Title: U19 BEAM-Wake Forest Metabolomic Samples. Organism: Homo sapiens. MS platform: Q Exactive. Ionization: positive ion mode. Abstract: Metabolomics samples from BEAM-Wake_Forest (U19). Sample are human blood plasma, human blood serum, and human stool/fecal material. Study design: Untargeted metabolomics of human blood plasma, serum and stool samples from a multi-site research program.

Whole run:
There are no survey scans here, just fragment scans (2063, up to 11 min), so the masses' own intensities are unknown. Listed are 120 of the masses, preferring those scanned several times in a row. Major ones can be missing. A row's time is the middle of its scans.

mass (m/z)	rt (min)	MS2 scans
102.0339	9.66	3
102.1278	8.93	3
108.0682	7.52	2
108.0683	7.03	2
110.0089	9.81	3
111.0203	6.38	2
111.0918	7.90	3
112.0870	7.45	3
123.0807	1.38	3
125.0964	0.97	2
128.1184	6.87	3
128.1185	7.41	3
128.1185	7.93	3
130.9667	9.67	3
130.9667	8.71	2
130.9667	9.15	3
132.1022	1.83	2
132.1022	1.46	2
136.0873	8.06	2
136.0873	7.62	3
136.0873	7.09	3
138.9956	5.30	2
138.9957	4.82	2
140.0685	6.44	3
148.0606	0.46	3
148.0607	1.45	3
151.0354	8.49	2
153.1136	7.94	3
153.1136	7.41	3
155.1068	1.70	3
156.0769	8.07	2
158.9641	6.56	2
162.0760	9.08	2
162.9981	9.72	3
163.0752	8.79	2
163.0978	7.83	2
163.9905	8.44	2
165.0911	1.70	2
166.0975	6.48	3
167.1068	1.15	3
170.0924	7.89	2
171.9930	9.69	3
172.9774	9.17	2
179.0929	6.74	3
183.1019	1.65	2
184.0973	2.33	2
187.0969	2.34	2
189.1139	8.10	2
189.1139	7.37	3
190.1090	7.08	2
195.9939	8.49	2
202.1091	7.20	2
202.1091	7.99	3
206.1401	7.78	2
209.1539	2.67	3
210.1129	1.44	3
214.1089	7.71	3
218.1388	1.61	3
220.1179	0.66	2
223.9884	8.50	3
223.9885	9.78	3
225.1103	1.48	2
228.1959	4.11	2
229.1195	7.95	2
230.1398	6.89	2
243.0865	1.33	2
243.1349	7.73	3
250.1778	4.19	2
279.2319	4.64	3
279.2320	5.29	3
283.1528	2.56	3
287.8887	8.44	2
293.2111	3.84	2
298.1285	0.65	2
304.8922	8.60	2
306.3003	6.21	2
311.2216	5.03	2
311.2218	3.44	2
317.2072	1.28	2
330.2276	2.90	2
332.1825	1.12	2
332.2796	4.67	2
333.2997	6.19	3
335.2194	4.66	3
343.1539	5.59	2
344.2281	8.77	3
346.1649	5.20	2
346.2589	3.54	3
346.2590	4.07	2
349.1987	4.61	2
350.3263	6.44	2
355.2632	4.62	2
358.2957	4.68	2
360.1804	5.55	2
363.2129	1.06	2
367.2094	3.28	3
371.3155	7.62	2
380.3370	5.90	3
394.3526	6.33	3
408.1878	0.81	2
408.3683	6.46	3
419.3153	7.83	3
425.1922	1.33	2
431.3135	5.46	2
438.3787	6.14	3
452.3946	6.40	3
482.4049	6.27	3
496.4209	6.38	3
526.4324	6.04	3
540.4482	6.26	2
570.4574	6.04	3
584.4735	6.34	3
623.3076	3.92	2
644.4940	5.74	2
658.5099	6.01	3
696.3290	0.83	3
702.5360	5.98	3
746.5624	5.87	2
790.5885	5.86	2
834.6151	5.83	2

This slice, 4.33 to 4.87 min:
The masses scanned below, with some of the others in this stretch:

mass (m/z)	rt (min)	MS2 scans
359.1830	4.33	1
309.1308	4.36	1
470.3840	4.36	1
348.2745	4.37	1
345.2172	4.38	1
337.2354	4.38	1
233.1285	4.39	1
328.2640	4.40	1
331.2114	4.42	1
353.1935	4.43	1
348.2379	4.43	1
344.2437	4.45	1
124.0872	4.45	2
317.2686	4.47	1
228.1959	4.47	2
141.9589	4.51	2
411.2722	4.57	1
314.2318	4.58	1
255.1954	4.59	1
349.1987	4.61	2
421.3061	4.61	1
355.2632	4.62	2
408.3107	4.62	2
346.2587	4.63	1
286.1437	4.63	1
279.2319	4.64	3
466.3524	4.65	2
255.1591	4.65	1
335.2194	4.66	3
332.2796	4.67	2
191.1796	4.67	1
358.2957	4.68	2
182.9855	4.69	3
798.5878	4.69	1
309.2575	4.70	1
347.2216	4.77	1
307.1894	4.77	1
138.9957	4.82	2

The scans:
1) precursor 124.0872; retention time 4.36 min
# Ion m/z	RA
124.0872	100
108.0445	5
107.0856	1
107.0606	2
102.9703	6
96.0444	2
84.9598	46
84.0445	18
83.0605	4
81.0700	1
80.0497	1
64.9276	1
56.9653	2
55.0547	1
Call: Ion formula probably C6H10N3+. The call may need more than this one scan.

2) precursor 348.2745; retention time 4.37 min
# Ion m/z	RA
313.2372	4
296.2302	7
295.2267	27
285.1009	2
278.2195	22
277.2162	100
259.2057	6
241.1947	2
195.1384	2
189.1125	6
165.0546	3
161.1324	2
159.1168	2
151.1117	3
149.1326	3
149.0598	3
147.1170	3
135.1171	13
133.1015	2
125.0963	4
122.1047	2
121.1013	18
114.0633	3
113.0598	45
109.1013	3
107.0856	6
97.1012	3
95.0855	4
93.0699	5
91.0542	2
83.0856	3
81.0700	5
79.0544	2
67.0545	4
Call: Likely formula C18H34O5 ([M+NH4]+, ion C18H38NO5+). (p = 0.97).
Peak assignments:
81.0700 C6H9+
93.0699 C7H9+
107.0856 C8H11+
113.0598 C6H9O2+
121.1013 C9H13+
125.0963 C8H13O+
135.1171 C10H15+
189.1125 C9H17O4+
259.2057 C18H27O+
277.2162 C18H29O2+
295.2267 C18H31O3+ (loss of 2 H2O + NH3)

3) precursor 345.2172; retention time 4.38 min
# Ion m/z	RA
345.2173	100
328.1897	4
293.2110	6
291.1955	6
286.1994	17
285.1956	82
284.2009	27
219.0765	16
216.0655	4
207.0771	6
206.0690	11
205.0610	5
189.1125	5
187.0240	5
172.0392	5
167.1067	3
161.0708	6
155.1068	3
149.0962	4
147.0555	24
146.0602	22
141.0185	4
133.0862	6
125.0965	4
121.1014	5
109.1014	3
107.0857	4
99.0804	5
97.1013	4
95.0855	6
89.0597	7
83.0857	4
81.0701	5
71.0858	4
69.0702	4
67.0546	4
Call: Likely formula C20H28N2O3 ([M+H]+, ion C20H29N2O3+). (p = 0.82).
Peak assignments:
67.0546 C5H7+
69.0702 C5H9+
71.0858 C5H11+
81.0701 C6H9+
83.0857 C6H11+
95.0855 C7H11+
97.1013 C7H13+
99.0804 C6H11O+
107.0857 C8H11+
109.1014 C8H13+
121.1014 C9H13+
125.0965 C8H13O+
146.0602 C9H8NO+
147.0555 C8H7N2O+
149.0962 C10H13O+
155.1068 C9H15O2+
161.0708 C9H9N2O+
172.0392 C10H6NO2+
205.0610 C10H9N2O3+
206.0690 C10H10N2O3+•
207.0771 C10H11N2O3+
216.0655 C12H10NO3+
219.0765 C11H11N2O3+
284.2009 C19H26NO+ (loss of CH3NO2)
285.1956 C18H25N2O+ (loss of C2H4O2)
291.1955 C18H27O3+ (loss of C2H2N2)
345.2173 C20H29N2O3+ (precursor)

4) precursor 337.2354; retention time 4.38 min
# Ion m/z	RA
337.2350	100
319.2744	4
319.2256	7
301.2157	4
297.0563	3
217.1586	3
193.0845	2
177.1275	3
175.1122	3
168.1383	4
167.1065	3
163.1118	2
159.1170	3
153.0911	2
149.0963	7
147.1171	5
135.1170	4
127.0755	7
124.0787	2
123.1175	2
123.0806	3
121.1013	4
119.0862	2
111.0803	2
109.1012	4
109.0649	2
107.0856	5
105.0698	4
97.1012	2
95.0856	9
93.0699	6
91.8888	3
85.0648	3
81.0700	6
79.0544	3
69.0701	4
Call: Likely formula C18H34O4 ([M+Na]+, ion C18H34NaO4+). Another ion of the same compound would help confirm this. (p = 0.77).
Peak assignments:
69.0701 C5H9+
79.0544 C6H7+
81.0700 C6H9+
85.0648 C5H9O+
93.0699 C7H9+
95.0856 C7H11+
97.1012 C7H13+
105.0698 C8H9+
107.0856 C8H11+
109.0649 C7H9O+
109.1012 C8H13+
111.0803 C7H11O+
119.0862 C9H11+
121.1013 C9H13+
123.0806 C8H11O+
123.1175 C9H15+
127.0755 C7H11O2+
135.1170 C10H15+
147.1171 C11H15+
149.0963 C10H13O+
153.0911 C9H13O2+
159.1170 C12H15+
163.1118 C11H15O+
167.1065 C10H15O2+
175.1122 C12H15O+
177.1275 C12H17O+
193.0845 C9H14NaO3+
217.1586 C15H21O+
319.2256 C18H32NaO3+ (loss of H2O)
337.2350 C18H34NaO4+ (precursor)

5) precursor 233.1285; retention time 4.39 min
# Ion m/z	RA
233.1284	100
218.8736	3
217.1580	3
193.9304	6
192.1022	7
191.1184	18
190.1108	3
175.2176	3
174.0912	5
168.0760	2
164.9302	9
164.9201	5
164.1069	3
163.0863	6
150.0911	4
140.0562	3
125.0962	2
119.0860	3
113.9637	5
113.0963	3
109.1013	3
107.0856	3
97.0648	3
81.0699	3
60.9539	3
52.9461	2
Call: Ion formula probably C13H17N2O2+. (p = 0.80).
Peak assignments:
81.0699 C6H9+
97.0648 C6H9O+
107.0856 C8H11+
109.1013 C8H13+
113.0963 C7H13O+
119.0860 C9H11+
125.0962 C8H13O+
150.0911 C9H12NO+ (loss of C4H5NO)
163.0863 C9H11N2O+ (loss of C4H6O)
164.1069 C10H14NO+ (loss of C3H3NO)
174.0912 C11H12NO+ (loss of C2H5NO)
190.1108 C11H14N2O+•
191.1184 C11H15N2O+ (loss of C2H2O)
192.1022 C11H14NO2+ (loss of C2H3N)
233.1284 C13H17N2O2+ (precursor)

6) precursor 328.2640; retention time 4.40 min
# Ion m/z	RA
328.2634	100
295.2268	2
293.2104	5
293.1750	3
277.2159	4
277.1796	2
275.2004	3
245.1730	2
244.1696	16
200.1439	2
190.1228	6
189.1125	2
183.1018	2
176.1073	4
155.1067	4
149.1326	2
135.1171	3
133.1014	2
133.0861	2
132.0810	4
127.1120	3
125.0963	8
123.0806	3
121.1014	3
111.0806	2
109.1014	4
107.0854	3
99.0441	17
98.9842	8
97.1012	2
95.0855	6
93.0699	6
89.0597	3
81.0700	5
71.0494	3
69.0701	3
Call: Small ions: 149.1326 C11H17+, 135.1171 C10H15+, 133.1014 C10H13+, 132.0810 C9H10N+, 127.1120 C8H15O+, 125.0963 C8H13O+, 123.0806 C8H11O+, 121.1014 C9H13+, 111.0806 C7H11O+, 109.1014 C8H13+, 107.0854 C8H11+, 99.0441 C5H7O2+, 97.1012 C7H13+, 95.0855 C7H11+, 93.0699 C7H9+, 89.0597 C4H9O2+, 81.0700 C6H9+, 71.0494 C4H7O+, 69.0701 C5H9+. Often a marker: 89.0597 (polyethylene glycol unit); isomers are possible. No formula scored well. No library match.

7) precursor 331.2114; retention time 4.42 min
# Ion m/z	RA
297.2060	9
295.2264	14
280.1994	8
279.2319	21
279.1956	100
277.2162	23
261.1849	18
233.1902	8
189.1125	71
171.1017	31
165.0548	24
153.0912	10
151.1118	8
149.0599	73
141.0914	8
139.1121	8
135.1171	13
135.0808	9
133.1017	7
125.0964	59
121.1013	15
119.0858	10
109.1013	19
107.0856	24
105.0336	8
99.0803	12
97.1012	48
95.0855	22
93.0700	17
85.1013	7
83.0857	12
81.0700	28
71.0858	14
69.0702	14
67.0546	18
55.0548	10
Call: Likely formula C17H30O6 ([M+H]+, ion C17H31O6+). (p = 0.72).
Peak assignments:
55.0548 C4H7+
67.0546 C5H7+
69.0702 C5H9+
71.0858 C5H11+
81.0700 C6H9+
83.0857 C6H11+
85.1013 C6H13+
93.0700 C7H9+
95.0855 C7H11+
97.1012 C7H13+
99.0803 C6H11O+
105.0336 C7H5O+
107.0856 C8H11+
109.1013 C8H13+
119.0858 C9H11+
121.1013 C9H13+
125.0964 C8H13O+
133.1017 C10H13+
135.0808 C9H11O+
135.1171 C10H15+
139.1121 C9H15O+
141.0914 C8H13O2+
149.0599 C9H9O2+
151.1118 C10H15O+
153.0912 C9H13O2+
165.0548 C9H9O3+
171.1017 C9H15O3+
189.1125 C9H17O4+
233.1902 C16H25O+

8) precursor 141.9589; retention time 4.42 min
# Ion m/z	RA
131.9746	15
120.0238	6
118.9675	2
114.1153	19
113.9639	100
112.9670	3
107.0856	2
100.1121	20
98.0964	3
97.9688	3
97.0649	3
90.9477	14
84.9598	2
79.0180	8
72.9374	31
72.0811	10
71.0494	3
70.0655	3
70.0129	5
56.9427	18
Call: Reads as inorganic or metal-containing ion. (p = 0.80)

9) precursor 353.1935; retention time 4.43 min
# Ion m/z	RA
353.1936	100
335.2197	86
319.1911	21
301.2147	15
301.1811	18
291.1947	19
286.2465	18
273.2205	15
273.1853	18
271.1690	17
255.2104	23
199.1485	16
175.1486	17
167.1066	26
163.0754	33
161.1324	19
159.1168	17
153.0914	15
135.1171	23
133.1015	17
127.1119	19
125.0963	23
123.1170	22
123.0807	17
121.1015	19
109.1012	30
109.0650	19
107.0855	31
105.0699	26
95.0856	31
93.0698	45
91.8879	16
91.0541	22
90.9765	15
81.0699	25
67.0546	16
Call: Appears at about the same time as scan 7, and together they fit one molecule, C17H30O6, as [M+H]+ there and [M+Na]+ here. The ion is then C17H30NaO6+.
Peak assignments:
67.0546 C5H7+
81.0699 C6H9+
91.0541 C7H7+
93.0698 C7H9+
95.0856 C7H11+
105.0699 C8H9+
107.0855 C8H11+
109.0650 C7H9O+
109.1012 C8H13+
121.1015 C9H13+
123.0807 C8H11O+
123.1170 C9H15+
125.0963 C8H13O+
127.1119 C8H15O+
133.1015 C10H13+
135.1171 C10H15+
153.0914 C9H13O2+
159.1168 C12H15+
161.1324 C12H17+
163.0754 C10H11O2+
167.1066 C10H15O2+
175.1486 C13H19+
199.1485 C15H19+
353.1936 C17H30NaO6+ (precursor)

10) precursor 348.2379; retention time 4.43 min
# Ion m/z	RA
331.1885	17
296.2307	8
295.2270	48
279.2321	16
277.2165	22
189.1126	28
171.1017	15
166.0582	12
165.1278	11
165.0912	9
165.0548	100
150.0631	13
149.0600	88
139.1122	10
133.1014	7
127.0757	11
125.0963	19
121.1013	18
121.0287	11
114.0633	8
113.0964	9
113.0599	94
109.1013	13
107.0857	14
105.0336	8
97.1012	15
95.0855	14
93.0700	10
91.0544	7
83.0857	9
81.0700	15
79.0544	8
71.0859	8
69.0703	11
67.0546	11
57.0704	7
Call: Comes out with scan 7, and the two masses fit one molecule, C17H30O6, as [M+H]+ there and [M+NH4]+ here. The ion is then C17H34NO6+.
Peak assignments:
57.0704 C4H9+
67.0546 C5H7+
69.0703 C5H9+
71.0859 C5H11+
79.0544 C6H7+
81.0700 C6H9+
83.0857 C6H11+
91.0544 C7H7+
93.0700 C7H9+
95.0855 C7H11+
97.1012 C7H13+
105.0336 C7H5O+
107.0857 C8H11+
109.1013 C8H13+
113.0599 C6H9O2+
113.0964 C7H13O+
121.0287 C7H5O2+
121.1013 C9H13+
125.0963 C8H13O+
127.0757 C7H11O2+
133.1014 C10H13+
139.1122 C9H15O+
149.0600 C9H9O2+
165.0548 C9H9O3+
165.0912 C10H13O2+
165.1278 C11H17O+
171.1017 C9H15O3+
189.1126 C9H17O4+

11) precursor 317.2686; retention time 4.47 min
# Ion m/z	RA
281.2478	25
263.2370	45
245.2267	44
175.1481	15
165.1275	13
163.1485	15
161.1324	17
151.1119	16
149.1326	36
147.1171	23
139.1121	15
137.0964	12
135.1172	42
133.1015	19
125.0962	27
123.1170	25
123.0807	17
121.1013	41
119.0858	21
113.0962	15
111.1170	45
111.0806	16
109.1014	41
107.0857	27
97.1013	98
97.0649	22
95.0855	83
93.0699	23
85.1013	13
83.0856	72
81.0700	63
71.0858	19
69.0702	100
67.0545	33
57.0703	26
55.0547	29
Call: [M+H]+ of C18H36O4; probably 9,10-Dihydroxystearic acid, CCCCCCCCC(O)C(O)CCCCCCCC(=O)O or a near isomer. (p = 0.83).
Peak assignments:
55.0547 C4H7+
57.0703 C4H9+
67.0545 C5H7+
69.0702 C5H9+
71.0858 C5H11+
81.0700 C6H9+
83.0856 C6H11+
85.1013 C6H13+
93.0699 C7H9+
95.0855 C7H11+
97.0649 C6H9O+
97.1013 C7H13+
107.0857 C8H11+
109.1014 C8H13+
111.0806 C7H11O+
111.1170 C8H15+
113.0962 C7H13O+
119.0858 C9H11+
121.1013 C9H13+
123.0807 C8H11O+
123.1170 C9H15+
125.0962 C8H13O+
133.1015 C10H13+
135.1172 C10H15+
137.0964 C9H13O+
139.1121 C9H15O+
147.1171 C11H15+
149.1326 C11H17+
151.1119 C10H15O+
161.1324 C12H17+
163.1485 C12H19+
165.1275 C11H17O+
245.2267 C18H29+
263.2370 C18H31O+ (loss of 3 H2O)
281.2478 C18H33O2+ (loss of 2 H2O)

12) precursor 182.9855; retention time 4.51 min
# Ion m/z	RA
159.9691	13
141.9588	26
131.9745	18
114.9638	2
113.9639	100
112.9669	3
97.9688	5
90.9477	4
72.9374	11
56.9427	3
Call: Reads as inorganic or metal-containing ion. (p = 0.80)

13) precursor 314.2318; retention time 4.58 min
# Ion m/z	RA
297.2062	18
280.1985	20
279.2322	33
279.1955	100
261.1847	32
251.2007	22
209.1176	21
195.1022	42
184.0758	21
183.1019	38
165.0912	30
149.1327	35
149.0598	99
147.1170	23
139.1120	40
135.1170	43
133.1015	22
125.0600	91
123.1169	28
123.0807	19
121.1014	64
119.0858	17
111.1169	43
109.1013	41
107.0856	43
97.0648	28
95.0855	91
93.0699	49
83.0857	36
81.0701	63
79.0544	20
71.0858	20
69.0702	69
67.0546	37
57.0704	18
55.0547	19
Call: Ion formula probably C17H32NO4+. (p = 0.71).
Peak assignments:
55.0547 C4H7+
57.0704 C4H9+
67.0546 C5H7+
69.0702 C5H9+
71.0858 C5H11+
79.0544 C6H7+
81.0701 C6H9+
83.0857 C6H11+
93.0699 C7H9+
95.0855 C7H11+
97.0648 C6H9O+
107.0856 C8H11+
109.1013 C8H13+
111.1169 C8H15+
119.0858 C9H11+
121.1014 C9H13+
123.0807 C8H11O+
123.1169 C9H15+
125.0600 C7H9O2+
133.1015 C10H13+
135.1170 C10H15+
139.1120 C9H15O+
147.1170 C11H15+
149.0598 C9H9O2+
149.1327 C11H17+
165.0912 C10H13O2+
183.1019 C10H15O3+
251.2007 C16H27O2+ (loss of CH5NO2)
261.1847 C17H25O2+ (loss of 2 H2O + NH3)
279.1955 C17H27O3+ (loss of H2O + NH3)
297.2062 C17H29O4+ (loss of NH3)

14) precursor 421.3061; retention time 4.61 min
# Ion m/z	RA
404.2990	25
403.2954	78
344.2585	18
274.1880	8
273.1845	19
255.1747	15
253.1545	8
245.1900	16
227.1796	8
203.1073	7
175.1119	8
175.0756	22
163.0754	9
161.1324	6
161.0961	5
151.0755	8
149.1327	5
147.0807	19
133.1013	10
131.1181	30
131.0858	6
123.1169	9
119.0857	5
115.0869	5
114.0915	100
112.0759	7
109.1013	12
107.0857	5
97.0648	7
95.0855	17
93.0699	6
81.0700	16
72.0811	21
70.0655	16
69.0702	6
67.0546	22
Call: Likely formula C24H40N2O4 ([M+H]+, ion C24H41N2O4+). (p = 0.81).
Peak assignments:
67.0546 C5H7+
69.0702 C5H9+
70.0655 C4H8N+
72.0811 C4H10N+
81.0700 C6H9+
93.0699 C7H9+
95.0855 C7H11+
97.0648 C6H9O+
107.0857 C8H11+
109.1013 C8H13+
112.0759 C6H10NO+
114.0915 C6H12NO+
115.0869 C5H11N2O+
119.0857 C9H11+
123.1169 C9H15+
131.0858 C10H11+
131.1181 C6H15N2O+
133.1013 C10H13+
147.0807 C10H11O+
149.1327 C11H17+
151.0755 C9H11O2+
161.0961 C11H13O+
161.1324 C12H17+
163.0754 C10H11O2+
175.0756 C11H11O2+
175.1119 C12H15O+
203.1073 C13H15O2+
227.1796 C17H23+
245.1900 C17H25O+
253.1545 C13H21N2O3+
273.1845 C18H25O2+
344.2585 C22H34NO2+ (loss of C2H7NO2)
403.2954 C24H39N2O3+ (loss of H2O)

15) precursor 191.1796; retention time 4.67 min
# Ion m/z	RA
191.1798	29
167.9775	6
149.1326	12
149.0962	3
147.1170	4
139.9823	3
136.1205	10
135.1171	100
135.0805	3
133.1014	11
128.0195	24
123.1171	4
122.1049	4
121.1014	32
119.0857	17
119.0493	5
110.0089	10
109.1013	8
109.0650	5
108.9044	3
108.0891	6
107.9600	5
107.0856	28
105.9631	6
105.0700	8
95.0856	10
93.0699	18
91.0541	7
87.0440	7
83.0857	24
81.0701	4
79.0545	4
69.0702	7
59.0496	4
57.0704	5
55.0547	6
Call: Composition C14H23+; not identified further. (p = 1.00).
Peak assignments:
55.0547 C4H7+
57.0704 C4H9+
69.0702 C5H9+
83.0857 C6H11+
91.0541 C7H7+
93.0699 C7H9+ (loss of C7H14)
95.0856 C7H11+ (loss of C7H12)
105.0700 C8H9+ (loss of C6H14)
107.0856 C8H11+ (loss of C6H12)
109.1013 C8H13+ (loss of C6H10)
119.0857 C9H11+ (loss of C5H12)
121.1014 C9H13+ (loss of C5H10)
133.1014 C10H13+ (loss of C4H10)
135.1171 C10H15+ (loss of C4H8)
147.1170 C11H15+ (loss of C3H8)
149.1326 C11H17+ (loss of C3H6)
191.1798 C14H23+ (precursor)

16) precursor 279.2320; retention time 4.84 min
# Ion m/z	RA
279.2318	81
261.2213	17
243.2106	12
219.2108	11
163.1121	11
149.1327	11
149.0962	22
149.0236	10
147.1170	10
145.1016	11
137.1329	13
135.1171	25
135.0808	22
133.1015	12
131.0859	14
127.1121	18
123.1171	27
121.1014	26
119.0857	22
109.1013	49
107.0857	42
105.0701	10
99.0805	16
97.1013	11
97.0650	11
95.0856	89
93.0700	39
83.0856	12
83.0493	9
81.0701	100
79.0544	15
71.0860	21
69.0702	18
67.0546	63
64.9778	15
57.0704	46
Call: Composition C18H31O2+; not identified further. (p = 1.00).
Peak assignments:
57.0704 C4H9+
67.0546 C5H7+
69.0702 C5H9+
71.0860 C5H11+
79.0544 C6H7+
81.0701 C6H9+
83.0493 C5H7O+
83.0856 C6H11+
93.0700 C7H9+
95.0856 C7H11+
97.0650 C6H9O+
97.1013 C7H13+
99.0805 C6H11O+
105.0701 C8H9+
107.0857 C8H11+
109.1013 C8H13+
119.0857 C9H11+
121.1014 C9H13+
123.1171 C9H15+
127.1121 C8H15O+
131.0859 C10H11+
133.1015 C10H13+
135.0808 C9H11O+
135.1171 C10H15+
137.1329 C10H17+
145.1016 C11H13+
147.1170 C11H15+
149.0962 C10H13O+
149.1327 C11H17+
163.1121 C11H15O+
219.2108 C16H27+ (loss of C2H4O2)
243.2106 C18H27+ (loss of 2 H2O)
261.2213 C18H29O+ (loss of H2O)
279.2318 C18H31O2+ (precursor)

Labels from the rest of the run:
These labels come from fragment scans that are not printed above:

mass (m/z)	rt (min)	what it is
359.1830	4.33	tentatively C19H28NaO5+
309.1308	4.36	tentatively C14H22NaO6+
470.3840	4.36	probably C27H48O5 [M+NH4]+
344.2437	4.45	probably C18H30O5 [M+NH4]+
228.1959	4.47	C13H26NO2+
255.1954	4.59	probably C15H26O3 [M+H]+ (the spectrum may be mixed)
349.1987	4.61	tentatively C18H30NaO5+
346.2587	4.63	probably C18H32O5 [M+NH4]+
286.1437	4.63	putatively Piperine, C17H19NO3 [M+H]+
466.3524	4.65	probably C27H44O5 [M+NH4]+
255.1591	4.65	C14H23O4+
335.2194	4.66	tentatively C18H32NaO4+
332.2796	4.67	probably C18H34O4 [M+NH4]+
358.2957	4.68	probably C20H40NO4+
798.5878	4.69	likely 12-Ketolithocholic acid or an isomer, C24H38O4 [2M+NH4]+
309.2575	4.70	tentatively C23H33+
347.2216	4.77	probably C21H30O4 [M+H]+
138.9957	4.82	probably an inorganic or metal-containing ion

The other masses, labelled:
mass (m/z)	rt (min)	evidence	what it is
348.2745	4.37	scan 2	probably C18H34O5 [M+NH4]+
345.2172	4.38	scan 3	probably C20H28N2O3 [M+H]+
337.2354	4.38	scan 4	probably C18H34O4 [M+Na]+
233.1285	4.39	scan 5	tentatively C13H17N2O2+
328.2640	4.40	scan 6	unknown
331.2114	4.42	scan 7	probably C17H30O6 [M+H]+
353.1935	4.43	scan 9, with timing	probably [M+Na]+ of the molecule that gives 331.2114 (C17H30O6)
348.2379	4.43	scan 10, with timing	probably [M+NH4]+ of the molecule that gives 331.2114 (C17H30O6)
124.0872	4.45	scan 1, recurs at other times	tentatively C6H10N3+ (perhaps background, or a peak's tail)
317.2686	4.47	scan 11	likely 9,10-Dihydroxystearic acid or an isomer, C18H36O4 [M+H]+
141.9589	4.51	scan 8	probably an inorganic or metal-containing ion
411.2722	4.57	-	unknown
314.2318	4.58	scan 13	tentatively C17H32NO4+
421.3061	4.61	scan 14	probably C24H40N2O4 [M+H]+
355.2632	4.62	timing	probably [M+H-2H2O]+ of the molecule that gives 798.5878 (likely 12-Ketolithocholic acid or an isomer)
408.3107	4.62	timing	probably [M+NH4]+ of the molecule that gives 798.5878 (likely 12-Ketolithocholic acid or an isomer)
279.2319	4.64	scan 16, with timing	probably [M+H-2H2O]+ of the molecule that gives 332.2796 (C18H34O4)
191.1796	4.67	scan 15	C14H23+
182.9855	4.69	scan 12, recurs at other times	probably an inorganic or metal-containing ion (perhaps background, or a peak's tail)
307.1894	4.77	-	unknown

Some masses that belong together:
- At 4.42 min, 3 masses probably come from one molecule, C17H30O6: 331.2114 [M+H]+, 353.1935 [M+Na]+ and 348.2379 [M+NH4]+.
- At 4.67 min, 2 masses probably come from one molecule, C18H34O4: 332.2796 [M+NH4]+ and 279.2319 [M+H-2H2O]+.
- At 4.69 min, 3 masses probably come from one molecule, likely 12-Ketolithocholic acid or an isomer (C24H38O4): 798.5878 [2M+NH4]+, 408.3107 [M+NH4]+ and 355.2632 [M+H-2H2O]+.